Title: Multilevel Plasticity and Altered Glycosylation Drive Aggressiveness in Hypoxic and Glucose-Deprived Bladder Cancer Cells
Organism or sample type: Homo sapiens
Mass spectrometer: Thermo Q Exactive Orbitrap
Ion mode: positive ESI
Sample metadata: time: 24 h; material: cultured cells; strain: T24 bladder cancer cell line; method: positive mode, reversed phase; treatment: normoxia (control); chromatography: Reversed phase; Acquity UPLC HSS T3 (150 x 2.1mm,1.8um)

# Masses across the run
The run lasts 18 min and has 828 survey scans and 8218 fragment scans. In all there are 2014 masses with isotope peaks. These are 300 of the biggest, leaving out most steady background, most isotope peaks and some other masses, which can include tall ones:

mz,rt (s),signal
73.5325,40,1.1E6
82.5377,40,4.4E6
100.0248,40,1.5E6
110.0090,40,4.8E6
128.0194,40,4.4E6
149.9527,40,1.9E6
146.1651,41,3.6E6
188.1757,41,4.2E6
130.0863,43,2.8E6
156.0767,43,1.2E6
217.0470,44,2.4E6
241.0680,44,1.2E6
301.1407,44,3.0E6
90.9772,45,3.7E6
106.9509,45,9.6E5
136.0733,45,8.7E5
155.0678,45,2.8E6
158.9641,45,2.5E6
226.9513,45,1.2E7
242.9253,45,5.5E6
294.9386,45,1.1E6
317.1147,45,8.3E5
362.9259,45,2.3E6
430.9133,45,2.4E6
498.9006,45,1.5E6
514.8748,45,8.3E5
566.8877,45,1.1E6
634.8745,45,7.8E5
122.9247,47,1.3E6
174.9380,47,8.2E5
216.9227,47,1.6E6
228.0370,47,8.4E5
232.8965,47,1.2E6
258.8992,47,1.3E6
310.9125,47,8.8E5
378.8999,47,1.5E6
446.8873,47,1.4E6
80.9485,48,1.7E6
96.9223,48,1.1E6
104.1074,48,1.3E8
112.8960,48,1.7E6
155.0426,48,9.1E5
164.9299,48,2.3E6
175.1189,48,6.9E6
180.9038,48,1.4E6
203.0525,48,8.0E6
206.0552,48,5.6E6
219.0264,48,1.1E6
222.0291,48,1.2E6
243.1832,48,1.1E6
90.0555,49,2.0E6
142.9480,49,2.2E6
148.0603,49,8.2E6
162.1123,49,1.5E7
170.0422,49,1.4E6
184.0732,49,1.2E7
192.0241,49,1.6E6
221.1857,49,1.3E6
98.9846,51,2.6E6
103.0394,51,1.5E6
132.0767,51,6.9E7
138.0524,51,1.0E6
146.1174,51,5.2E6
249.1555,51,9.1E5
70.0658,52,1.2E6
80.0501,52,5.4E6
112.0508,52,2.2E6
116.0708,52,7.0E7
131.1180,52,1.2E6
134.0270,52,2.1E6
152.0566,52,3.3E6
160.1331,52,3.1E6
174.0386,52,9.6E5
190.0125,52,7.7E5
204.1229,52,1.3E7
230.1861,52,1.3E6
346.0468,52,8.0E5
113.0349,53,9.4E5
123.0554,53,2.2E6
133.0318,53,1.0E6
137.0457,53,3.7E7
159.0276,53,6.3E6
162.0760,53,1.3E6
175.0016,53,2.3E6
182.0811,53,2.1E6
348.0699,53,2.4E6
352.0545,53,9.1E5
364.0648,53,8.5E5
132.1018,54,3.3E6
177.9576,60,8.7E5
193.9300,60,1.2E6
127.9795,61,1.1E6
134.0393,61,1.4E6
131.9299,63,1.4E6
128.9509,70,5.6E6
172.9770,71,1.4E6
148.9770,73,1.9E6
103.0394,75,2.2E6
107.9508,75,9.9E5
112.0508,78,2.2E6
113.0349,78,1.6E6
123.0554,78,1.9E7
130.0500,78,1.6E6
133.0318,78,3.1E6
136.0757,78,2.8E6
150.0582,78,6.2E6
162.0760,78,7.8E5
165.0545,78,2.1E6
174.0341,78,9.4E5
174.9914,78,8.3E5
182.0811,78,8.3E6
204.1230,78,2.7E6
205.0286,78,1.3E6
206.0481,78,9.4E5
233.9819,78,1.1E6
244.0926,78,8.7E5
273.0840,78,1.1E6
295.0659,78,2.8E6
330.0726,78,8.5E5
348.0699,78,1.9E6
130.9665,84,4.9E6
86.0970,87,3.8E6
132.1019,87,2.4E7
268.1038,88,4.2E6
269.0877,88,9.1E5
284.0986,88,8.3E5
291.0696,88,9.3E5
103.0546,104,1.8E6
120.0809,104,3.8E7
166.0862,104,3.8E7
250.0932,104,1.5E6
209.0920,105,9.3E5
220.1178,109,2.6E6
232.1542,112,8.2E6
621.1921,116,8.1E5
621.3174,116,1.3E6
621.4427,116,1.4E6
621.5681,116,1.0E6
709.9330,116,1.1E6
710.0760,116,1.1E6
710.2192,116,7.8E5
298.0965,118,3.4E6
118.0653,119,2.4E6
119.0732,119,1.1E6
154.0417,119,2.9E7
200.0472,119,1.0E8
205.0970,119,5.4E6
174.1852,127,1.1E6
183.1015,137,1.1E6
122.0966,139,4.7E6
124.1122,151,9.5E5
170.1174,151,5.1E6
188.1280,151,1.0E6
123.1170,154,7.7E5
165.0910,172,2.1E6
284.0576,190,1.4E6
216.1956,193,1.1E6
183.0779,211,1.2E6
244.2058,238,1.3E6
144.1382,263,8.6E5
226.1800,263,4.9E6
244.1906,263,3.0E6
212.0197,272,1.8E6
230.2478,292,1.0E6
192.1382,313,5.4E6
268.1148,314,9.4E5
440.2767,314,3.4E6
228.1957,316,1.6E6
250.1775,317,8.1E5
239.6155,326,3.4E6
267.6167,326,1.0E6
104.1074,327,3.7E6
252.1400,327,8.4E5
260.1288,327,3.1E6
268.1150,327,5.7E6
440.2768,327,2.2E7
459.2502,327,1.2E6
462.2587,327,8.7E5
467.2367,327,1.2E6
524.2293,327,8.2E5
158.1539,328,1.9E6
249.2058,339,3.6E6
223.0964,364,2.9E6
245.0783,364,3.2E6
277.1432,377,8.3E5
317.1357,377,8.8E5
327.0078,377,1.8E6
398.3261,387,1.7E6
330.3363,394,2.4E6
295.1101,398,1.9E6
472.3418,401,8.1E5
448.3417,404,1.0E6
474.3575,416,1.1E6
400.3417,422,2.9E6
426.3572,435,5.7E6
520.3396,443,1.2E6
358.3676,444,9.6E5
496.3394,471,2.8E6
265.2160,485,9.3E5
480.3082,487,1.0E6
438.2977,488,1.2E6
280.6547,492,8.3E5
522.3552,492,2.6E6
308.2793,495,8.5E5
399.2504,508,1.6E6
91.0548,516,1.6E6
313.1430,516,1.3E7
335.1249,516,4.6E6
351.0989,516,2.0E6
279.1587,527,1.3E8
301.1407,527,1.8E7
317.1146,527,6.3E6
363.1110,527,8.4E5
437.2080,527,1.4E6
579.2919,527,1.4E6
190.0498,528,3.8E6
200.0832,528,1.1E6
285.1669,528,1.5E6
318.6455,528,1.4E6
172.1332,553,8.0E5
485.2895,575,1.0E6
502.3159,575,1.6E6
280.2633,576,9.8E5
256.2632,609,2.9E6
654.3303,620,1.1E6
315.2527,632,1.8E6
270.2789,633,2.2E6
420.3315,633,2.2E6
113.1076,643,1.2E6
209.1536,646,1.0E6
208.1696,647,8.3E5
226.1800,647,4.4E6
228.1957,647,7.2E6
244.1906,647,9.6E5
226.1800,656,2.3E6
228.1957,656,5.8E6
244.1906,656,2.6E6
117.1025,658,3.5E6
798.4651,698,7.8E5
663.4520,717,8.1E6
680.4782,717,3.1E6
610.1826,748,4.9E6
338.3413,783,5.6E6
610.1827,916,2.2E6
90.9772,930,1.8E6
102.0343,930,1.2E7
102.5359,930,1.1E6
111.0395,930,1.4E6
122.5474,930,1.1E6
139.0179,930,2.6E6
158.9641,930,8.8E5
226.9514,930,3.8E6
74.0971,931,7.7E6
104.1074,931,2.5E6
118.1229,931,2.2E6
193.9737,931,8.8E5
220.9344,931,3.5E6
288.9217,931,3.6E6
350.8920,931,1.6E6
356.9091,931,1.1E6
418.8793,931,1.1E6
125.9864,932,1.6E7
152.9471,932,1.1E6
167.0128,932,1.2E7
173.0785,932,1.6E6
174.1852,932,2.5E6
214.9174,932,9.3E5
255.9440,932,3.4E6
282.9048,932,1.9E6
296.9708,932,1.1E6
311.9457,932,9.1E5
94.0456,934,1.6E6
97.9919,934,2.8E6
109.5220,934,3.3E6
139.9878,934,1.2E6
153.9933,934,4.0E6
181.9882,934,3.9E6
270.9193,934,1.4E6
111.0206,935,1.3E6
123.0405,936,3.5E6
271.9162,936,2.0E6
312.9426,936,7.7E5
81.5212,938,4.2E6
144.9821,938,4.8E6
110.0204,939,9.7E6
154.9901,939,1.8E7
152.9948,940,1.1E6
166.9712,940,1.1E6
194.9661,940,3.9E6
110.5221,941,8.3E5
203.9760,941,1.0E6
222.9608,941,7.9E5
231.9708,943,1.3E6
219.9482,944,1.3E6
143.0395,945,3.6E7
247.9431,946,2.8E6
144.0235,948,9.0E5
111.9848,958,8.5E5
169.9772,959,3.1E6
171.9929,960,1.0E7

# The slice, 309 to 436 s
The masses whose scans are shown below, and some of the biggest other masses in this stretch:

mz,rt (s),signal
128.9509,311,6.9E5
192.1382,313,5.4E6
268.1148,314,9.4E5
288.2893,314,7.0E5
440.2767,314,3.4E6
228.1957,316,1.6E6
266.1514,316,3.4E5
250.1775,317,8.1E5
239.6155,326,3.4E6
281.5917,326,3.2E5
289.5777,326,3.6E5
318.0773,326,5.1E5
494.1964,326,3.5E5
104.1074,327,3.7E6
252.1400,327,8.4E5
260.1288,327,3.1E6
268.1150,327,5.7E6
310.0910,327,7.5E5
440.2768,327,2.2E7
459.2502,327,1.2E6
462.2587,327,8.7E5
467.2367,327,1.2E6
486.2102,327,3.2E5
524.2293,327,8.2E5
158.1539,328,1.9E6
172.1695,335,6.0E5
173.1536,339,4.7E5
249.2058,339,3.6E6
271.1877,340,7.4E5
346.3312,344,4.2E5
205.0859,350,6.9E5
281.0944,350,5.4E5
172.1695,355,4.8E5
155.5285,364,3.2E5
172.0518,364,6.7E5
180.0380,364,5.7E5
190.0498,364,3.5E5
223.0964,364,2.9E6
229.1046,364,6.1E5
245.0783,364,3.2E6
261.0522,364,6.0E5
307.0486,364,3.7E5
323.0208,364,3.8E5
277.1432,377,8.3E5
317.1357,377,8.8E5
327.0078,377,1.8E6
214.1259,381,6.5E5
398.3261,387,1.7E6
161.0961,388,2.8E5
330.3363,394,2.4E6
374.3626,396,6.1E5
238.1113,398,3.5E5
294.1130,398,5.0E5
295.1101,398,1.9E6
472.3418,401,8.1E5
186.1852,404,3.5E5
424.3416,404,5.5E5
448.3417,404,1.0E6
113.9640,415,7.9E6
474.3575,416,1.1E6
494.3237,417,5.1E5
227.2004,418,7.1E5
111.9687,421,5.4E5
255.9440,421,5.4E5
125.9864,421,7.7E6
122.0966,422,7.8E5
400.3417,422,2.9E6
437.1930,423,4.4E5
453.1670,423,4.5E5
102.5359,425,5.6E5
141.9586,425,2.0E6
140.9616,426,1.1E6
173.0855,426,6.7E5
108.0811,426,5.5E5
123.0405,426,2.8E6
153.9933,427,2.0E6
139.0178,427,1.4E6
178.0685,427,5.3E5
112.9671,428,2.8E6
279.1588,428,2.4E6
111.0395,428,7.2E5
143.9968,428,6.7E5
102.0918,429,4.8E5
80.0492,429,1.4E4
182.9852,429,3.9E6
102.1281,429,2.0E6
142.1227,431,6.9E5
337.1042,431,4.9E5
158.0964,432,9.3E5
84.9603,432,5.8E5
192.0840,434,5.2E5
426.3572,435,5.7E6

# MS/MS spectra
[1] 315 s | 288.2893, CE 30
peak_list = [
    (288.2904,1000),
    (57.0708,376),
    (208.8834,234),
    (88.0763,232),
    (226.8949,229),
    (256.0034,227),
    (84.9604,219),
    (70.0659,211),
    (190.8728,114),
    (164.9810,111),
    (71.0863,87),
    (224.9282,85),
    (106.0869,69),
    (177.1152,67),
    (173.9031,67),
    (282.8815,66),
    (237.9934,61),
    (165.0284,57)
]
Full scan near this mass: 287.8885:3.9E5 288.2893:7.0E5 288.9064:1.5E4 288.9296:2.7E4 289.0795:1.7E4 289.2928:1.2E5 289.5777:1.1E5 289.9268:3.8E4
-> Ion formula C17H38NO2+; adduct and structure open.

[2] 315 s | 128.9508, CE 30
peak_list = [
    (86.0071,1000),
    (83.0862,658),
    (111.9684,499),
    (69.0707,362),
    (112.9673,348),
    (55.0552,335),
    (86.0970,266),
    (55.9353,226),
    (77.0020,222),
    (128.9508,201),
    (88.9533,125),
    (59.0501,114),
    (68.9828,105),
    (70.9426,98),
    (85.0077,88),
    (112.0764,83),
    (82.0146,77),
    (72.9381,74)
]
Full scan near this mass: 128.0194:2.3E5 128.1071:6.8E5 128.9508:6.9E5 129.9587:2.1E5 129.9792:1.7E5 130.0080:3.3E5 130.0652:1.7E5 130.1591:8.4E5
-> No confident formula. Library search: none.

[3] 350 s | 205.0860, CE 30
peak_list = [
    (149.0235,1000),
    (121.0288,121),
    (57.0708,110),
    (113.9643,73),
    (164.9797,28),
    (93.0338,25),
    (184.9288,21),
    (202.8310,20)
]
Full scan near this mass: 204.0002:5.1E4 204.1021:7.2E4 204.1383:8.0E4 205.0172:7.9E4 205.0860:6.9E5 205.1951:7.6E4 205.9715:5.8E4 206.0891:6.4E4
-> [M+H-H2O]+ of C12H14O4; probably Monobutyl phthalate, CCCCOC(=O)c1ccccc1C(=O)O or a near isomer. Likely class: Benzene and substituted derivatives.
Assigned peaks: 57.0708 C4H9+; 121.0288 C7H5O2+ loss of C5H8O; 149.0235 C8H5O3+ loss of C4H8
Ranked candidates for C12H14O4 [M+H-H2O]+: Monobutyl phthalate, CCCCOC(=O)c1ccccc1C(=O)O: 47%; none of these: 53%

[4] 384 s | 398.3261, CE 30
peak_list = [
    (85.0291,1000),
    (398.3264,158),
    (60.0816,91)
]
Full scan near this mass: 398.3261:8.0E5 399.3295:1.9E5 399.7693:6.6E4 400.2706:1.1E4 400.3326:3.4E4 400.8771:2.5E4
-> Ion formula C23H44NO4+; adduct and structure open. Likely class: Fatty Acyls. A better scan would help confirm this.
Assigned peaks: 60.0816 C3H10N+; 85.0291 C4H5O2+; 398.3264 C23H44NO4+ (precursor)

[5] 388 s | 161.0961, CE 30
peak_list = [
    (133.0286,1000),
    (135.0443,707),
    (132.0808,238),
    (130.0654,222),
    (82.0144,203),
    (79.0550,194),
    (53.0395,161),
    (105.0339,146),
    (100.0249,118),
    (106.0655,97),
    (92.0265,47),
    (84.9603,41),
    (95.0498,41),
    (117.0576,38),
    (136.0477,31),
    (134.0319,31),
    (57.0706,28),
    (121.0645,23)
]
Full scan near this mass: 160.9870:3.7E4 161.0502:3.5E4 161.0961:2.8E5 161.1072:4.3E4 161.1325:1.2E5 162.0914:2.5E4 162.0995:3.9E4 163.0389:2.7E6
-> Losses from the precursor: C4H8 to 105.0339. Small ions: 132.0808 C9H10N+, 130.0654 C9H8N+, 106.0655 C7H8N+, 79.0550 C6H7+. Often a marker: 130.0654 (indole methylene); isomers are possible. No confident formula. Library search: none.

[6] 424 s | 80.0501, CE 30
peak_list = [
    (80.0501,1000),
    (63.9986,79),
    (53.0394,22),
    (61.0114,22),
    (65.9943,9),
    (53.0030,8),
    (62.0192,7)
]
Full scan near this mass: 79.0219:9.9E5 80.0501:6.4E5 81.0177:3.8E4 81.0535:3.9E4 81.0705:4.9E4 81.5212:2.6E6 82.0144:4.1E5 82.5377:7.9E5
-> Losses from the precursor: HCN to 53.0394. Small ions: 53.0394 C4H5+. No confident formula. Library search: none.

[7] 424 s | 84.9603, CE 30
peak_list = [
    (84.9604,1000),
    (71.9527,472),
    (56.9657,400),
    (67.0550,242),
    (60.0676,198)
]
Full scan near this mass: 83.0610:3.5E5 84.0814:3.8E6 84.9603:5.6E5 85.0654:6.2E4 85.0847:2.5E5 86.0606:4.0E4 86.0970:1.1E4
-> Reads as inorganic or metal-containing ion.

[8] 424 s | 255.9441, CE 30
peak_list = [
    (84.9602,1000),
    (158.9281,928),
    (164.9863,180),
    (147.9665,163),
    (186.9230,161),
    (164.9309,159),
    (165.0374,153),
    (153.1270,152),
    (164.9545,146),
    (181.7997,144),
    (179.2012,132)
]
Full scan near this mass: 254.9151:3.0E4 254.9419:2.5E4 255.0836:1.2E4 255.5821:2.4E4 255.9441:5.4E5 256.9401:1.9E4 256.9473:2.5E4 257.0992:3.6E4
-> Reads as inorganic or metal-containing ion. A better scan would help confirm this.

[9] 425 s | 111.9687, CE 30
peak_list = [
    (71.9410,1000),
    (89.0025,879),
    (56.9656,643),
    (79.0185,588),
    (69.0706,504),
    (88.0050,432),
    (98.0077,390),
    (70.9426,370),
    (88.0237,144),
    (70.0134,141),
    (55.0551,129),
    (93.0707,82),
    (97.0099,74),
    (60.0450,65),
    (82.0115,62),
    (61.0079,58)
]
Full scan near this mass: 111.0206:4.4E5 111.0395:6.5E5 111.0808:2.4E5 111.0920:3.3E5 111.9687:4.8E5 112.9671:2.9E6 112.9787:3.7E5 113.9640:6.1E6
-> No confident formula. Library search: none. The spectrum may be mixed.

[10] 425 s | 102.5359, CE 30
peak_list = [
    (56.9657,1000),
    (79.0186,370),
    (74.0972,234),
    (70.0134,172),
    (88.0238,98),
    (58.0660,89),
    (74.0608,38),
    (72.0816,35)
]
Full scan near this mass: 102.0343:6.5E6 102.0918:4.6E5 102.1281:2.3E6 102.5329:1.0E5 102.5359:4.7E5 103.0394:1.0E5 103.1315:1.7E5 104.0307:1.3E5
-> No confident formula. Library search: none. The spectrum may be mixed.

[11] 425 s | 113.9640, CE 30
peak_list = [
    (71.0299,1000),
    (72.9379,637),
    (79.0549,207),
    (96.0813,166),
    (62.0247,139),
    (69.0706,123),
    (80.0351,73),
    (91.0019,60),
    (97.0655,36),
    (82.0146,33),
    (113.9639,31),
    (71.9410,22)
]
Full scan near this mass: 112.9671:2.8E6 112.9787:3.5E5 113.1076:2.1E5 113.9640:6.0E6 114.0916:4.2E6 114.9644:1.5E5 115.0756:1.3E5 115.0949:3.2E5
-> No confident formula. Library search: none.

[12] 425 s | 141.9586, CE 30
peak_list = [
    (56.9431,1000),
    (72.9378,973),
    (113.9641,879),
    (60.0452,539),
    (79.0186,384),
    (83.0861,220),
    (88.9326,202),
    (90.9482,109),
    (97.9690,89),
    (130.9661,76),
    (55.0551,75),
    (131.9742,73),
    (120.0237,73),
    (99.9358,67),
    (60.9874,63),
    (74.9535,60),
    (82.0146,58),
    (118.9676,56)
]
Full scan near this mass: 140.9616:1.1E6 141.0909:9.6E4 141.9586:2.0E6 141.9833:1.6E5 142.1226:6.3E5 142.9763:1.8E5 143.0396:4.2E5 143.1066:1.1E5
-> Reads as inorganic or metal-containing ion.

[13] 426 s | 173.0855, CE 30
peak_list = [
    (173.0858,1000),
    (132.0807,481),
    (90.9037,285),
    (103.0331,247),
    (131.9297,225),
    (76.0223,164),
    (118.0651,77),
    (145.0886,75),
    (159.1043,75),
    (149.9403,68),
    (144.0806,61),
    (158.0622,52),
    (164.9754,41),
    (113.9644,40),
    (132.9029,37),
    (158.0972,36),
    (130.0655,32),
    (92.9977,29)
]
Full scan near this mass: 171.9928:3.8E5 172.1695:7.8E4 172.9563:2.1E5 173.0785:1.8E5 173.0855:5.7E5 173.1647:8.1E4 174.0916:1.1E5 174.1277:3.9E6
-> Small ions: 130.0655 C9H8N+. No confident formula. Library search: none.

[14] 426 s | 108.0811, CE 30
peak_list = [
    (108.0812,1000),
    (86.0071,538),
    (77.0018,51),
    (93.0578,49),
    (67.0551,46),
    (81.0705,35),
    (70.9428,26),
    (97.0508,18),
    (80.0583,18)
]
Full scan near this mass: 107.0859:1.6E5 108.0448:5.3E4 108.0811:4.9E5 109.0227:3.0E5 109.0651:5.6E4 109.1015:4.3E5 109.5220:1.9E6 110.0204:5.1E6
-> Tentative composition C7H10N+. This spectrum alone may not be enough to confirm it.

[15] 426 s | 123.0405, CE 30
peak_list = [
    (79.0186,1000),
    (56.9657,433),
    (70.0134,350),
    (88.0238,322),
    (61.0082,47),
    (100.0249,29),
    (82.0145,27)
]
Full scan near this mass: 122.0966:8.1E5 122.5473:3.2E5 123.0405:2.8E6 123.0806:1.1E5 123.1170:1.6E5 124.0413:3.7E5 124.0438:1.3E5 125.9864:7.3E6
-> Reads as magnesium adduct ion (MgC4H7N2O+).

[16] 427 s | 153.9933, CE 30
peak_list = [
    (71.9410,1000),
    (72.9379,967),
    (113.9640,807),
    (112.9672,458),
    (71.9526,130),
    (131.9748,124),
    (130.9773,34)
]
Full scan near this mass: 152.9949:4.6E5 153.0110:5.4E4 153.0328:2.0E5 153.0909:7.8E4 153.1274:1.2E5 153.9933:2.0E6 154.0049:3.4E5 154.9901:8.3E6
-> Reads as inorganic or metal-containing ion.

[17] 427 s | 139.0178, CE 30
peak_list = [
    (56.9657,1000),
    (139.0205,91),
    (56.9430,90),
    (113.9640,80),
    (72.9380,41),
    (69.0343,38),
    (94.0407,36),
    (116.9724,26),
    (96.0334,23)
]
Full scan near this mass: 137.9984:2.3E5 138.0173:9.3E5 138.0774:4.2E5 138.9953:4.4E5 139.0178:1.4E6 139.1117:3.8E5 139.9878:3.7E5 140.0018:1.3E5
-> Reads as inorganic or metal-containing ion.

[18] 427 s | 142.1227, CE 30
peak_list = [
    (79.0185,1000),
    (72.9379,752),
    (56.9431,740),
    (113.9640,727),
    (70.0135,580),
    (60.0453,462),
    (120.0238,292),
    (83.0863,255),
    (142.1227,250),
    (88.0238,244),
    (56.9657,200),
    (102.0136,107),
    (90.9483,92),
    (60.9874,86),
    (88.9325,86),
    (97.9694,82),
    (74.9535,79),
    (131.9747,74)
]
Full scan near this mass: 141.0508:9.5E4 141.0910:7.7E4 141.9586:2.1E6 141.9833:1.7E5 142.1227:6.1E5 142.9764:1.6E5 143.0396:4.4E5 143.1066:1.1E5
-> Tentative composition C8H16NO+. Some main peaks are unassigned, so the spectrum may be mixed. The spectrum may be mixed.

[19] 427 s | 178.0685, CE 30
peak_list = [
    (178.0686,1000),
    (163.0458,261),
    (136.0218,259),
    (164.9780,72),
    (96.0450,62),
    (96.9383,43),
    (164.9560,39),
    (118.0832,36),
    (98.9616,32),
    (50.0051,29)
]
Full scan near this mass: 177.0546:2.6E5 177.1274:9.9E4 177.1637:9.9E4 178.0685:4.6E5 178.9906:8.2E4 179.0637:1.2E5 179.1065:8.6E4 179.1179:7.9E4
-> Ion formula C10H12NS+; adduct and structure open. A better scan would help confirm this.
Assigned peaks: 136.0218 C7H6NS+ loss of C3H6; 163.0458 C9H9NS+•; 178.0686 C10H12NS+ (precursor)

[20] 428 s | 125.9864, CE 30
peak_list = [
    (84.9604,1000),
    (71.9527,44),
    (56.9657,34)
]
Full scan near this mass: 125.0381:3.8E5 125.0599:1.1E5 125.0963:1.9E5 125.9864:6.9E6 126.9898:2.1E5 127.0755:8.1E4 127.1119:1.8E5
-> Reads as inorganic or metal-containing ion.

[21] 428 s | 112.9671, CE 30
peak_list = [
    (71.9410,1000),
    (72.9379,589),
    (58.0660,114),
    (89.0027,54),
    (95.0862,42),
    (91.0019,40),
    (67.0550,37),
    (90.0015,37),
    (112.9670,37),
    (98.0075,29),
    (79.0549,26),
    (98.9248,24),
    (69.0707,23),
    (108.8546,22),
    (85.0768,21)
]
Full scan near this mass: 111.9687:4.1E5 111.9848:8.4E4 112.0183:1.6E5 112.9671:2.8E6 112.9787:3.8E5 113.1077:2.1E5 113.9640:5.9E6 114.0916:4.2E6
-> Reads as inorganic or metal-containing ion.

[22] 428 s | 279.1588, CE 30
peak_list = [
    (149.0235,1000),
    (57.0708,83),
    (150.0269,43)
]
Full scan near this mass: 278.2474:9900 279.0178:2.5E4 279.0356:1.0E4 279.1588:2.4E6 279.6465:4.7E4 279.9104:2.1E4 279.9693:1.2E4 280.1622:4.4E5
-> Tentatively Dibutyl phthalate, CCCCOC(=O)c1ccccc1C(=O)OCCCC or a related isomer (C16H22O4, [M+H]+). Likely class: Benzene and substituted derivatives.
Assigned peaks: 57.0708 C4H9+; 149.0235 C8H5O3+

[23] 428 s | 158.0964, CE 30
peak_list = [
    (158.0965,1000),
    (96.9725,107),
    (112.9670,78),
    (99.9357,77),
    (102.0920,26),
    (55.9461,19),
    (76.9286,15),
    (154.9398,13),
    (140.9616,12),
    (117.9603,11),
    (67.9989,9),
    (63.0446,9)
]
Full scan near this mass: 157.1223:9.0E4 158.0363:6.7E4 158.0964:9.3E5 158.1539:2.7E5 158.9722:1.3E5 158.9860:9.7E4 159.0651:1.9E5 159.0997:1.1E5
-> Ion formula C11H12N+; adduct and structure open. Possibly formed in the source.

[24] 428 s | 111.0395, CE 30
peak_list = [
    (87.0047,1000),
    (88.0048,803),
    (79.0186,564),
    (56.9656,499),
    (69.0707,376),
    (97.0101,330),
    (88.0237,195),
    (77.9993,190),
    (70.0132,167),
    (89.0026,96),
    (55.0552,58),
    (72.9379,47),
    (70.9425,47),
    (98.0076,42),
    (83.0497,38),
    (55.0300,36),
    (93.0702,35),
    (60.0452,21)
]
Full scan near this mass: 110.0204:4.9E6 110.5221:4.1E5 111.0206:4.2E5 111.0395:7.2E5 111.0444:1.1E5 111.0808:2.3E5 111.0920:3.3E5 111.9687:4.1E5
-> No confident formula. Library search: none. The spectrum may be mixed.

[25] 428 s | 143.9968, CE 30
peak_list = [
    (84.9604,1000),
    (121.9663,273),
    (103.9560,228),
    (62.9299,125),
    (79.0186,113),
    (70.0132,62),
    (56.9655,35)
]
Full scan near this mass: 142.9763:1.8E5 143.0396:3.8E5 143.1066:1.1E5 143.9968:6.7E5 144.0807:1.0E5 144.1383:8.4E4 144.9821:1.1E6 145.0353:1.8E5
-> Reads as inorganic or metal-containing ion.

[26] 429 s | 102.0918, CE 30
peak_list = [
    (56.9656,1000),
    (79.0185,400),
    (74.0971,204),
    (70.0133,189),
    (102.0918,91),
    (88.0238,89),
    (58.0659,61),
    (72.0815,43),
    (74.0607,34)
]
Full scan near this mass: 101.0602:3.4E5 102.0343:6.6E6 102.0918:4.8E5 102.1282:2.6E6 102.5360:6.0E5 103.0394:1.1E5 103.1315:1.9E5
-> Tentative composition C5H12NO+. Another ion of the same compound would help confirm this. Some main peaks are unassigned, so the spectrum may be mixed. The spectrum may be mixed.

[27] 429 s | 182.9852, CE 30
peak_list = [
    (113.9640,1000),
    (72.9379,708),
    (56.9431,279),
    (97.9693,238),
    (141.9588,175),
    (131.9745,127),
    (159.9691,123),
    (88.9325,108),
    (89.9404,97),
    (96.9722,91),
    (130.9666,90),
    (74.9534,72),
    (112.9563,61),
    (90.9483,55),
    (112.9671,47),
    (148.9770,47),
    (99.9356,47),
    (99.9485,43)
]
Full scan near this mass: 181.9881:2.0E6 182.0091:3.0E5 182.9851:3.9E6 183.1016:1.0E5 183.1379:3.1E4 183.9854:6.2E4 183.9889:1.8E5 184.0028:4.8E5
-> Reads as inorganic or metal-containing ion.

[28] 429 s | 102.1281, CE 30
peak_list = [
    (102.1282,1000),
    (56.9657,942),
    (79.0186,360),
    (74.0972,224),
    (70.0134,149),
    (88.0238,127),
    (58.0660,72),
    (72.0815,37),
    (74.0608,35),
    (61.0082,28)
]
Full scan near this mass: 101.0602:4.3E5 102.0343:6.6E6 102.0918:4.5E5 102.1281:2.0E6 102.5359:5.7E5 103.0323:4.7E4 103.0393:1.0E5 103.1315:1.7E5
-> Tentative composition C6H16N+. This spectrum alone may not be enough to confirm it. Some main peaks are unassigned, so the spectrum may be mixed. The spectrum may be mixed.

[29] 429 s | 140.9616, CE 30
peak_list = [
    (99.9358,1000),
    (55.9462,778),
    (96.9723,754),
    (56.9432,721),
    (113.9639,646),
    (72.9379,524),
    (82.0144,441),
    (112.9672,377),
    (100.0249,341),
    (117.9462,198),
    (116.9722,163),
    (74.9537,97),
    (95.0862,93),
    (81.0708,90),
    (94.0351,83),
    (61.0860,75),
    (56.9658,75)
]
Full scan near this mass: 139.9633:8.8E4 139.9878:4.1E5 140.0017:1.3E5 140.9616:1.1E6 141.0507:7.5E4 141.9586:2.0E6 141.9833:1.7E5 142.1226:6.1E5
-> Reads as inorganic or metal-containing ion.

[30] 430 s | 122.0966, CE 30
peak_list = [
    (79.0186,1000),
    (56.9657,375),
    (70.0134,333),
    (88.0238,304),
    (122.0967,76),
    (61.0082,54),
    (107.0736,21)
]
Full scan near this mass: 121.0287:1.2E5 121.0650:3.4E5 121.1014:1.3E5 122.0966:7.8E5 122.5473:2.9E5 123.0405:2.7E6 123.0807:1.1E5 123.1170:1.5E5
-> Tentative composition C8H12N+. This spectrum alone may not be enough to confirm it. Some main peaks are unassigned, so the spectrum may be mixed.

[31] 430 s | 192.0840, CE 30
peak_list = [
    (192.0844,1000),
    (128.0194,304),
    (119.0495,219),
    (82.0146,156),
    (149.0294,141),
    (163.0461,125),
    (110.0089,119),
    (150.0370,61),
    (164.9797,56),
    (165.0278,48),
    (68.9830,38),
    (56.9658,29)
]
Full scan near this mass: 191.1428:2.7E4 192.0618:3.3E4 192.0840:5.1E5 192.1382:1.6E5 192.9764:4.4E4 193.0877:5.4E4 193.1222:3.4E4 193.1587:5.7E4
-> Tentative composition C11H14NS+. This spectrum alone may not be enough to confirm it.

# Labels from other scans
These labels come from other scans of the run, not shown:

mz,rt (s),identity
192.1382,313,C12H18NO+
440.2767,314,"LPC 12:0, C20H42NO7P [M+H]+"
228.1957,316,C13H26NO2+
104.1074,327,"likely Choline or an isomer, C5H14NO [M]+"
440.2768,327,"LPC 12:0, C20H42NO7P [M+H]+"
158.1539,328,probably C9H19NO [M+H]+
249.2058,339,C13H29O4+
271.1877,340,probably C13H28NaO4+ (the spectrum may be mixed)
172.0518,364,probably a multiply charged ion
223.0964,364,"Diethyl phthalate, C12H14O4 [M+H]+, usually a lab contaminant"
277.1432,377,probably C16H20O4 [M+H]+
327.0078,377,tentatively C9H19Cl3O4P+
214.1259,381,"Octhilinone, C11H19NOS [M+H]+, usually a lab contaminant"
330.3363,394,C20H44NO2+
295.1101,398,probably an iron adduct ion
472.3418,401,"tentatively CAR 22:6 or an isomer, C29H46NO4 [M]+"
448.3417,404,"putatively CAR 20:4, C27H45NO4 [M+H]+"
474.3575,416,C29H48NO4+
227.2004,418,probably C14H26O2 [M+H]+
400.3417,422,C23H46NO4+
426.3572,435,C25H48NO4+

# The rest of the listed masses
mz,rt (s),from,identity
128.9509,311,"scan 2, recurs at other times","not assigned (perhaps background, or a peak's tail)"
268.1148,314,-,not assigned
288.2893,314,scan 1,probably C17H38NO2+
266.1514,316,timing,probably [M+K]+ of the molecule that gives 228.1957 (C13H25NO2)
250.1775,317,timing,probably [M+Na]+ of the molecule that gives 228.1957 (C13H25NO2)
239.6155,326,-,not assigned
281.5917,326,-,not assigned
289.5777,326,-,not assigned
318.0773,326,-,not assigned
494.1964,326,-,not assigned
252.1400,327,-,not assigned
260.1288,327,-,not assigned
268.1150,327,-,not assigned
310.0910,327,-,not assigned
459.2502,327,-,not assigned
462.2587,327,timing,probably [M+Na]+ of the molecule that gives 440.2768 (LPC 12:0)
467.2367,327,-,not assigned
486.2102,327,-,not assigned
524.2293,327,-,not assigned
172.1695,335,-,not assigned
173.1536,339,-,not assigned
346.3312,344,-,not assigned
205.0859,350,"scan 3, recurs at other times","likely Monobutyl phthalate or an isomer, C12H14O4 [M+H-H2O]+, usually a lab contaminant (perhaps background, or a peak's tail)"
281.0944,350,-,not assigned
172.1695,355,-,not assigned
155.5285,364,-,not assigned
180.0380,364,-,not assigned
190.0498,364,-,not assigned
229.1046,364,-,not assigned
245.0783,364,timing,"probably [M+Na]+ of the molecule that gives 223.0964 (Diethyl phthalate), usually a lab contaminant"
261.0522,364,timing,"probably [M+K]+ of the molecule that gives 223.0964 (Diethyl phthalate), usually a lab contaminant"
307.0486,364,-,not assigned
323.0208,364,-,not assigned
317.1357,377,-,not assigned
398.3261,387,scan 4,probably C23H44NO4+
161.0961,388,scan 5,not assigned
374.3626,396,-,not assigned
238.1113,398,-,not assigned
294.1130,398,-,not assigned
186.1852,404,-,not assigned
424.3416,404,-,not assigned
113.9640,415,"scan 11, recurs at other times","not assigned (perhaps background, or a peak's tail)"
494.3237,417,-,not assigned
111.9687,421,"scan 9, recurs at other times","not assigned (perhaps background, or a peak's tail)"
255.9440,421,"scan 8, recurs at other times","probably an inorganic or metal-containing ion (perhaps background, or a peak's tail)"
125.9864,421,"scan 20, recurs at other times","probably an inorganic or metal-containing ion (perhaps background, or a peak's tail)"
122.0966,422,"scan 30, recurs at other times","tentatively C8H12N+ (the spectrum may be mixed) (perhaps background, or a peak's tail)"
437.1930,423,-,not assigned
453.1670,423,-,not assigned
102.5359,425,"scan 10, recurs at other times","not assigned (perhaps background, or a peak's tail)"
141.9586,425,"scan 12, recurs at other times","probably an inorganic or metal-containing ion (perhaps background, or a peak's tail)"
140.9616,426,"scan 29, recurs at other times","probably an inorganic or metal-containing ion (perhaps background, or a peak's tail)"
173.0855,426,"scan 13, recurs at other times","not assigned (perhaps background, or a peak's tail)"
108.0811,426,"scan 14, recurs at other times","tentatively C7H10N+ (perhaps background, or a peak's tail)"
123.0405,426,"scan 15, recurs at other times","probably a magnesium adduct ion (perhaps background, or a peak's tail)"
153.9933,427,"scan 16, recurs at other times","probably an inorganic or metal-containing ion (perhaps background, or a peak's tail)"
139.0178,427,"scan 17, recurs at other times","probably an inorganic or metal-containing ion (perhaps background, or a peak's tail)"
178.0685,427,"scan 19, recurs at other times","probably C10H12NS+ (perhaps background, or a peak's tail)"
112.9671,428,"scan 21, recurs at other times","probably an inorganic or metal-containing ion (perhaps background, or a peak's tail)"
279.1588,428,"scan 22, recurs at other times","tentatively Dibutyl phthalate or an isomer, C16H22O4 [M+H]+, usually a lab contaminant (perhaps background, or a peak's tail)"
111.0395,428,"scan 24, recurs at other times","not assigned (perhaps background, or a peak's tail)"
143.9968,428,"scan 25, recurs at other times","probably an inorganic or metal-containing ion (perhaps background, or a peak's tail)"
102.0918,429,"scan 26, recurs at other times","tentatively C5H12NO+ (the spectrum may be mixed) (perhaps background, or a peak's tail)"
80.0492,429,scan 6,not assigned
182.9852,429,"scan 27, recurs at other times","probably an inorganic or metal-containing ion (perhaps background, or a peak's tail)"
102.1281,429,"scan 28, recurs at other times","tentatively C6H16N+ (the spectrum may be mixed) (perhaps background, or a peak's tail)"
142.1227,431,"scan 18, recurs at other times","tentatively C8H16NO+ (the spectrum may be mixed) (perhaps background, or a peak's tail)"
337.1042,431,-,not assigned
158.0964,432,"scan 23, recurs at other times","probably C11H12N+ (perhaps background, or a peak's tail)"
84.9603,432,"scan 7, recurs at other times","probably an inorganic or metal-containing ion (perhaps background, or a peak's tail)"
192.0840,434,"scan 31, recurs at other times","tentatively C11H14NS+ (perhaps background, or a peak's tail)"

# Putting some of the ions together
- At 316 s, 3 masses probably come from one molecule, C13H25NO2: 228.1957 [M+H]+, 250.1775 [M+Na]+ and 266.1514 [M+K]+.
- At 327 s, 2 masses probably come from one molecule, LPC 12:0 (C20H42NO7P): 440.2768 [M+H]+ and 462.2587 [M+Na]+.
- At 364 s, 3 masses probably come from one molecule, Diethyl phthalate (C12H14O4), usually a lab contaminant: 223.0964 [M+H]+, 245.0783 [M+Na]+ and 261.0522 [M+K]+.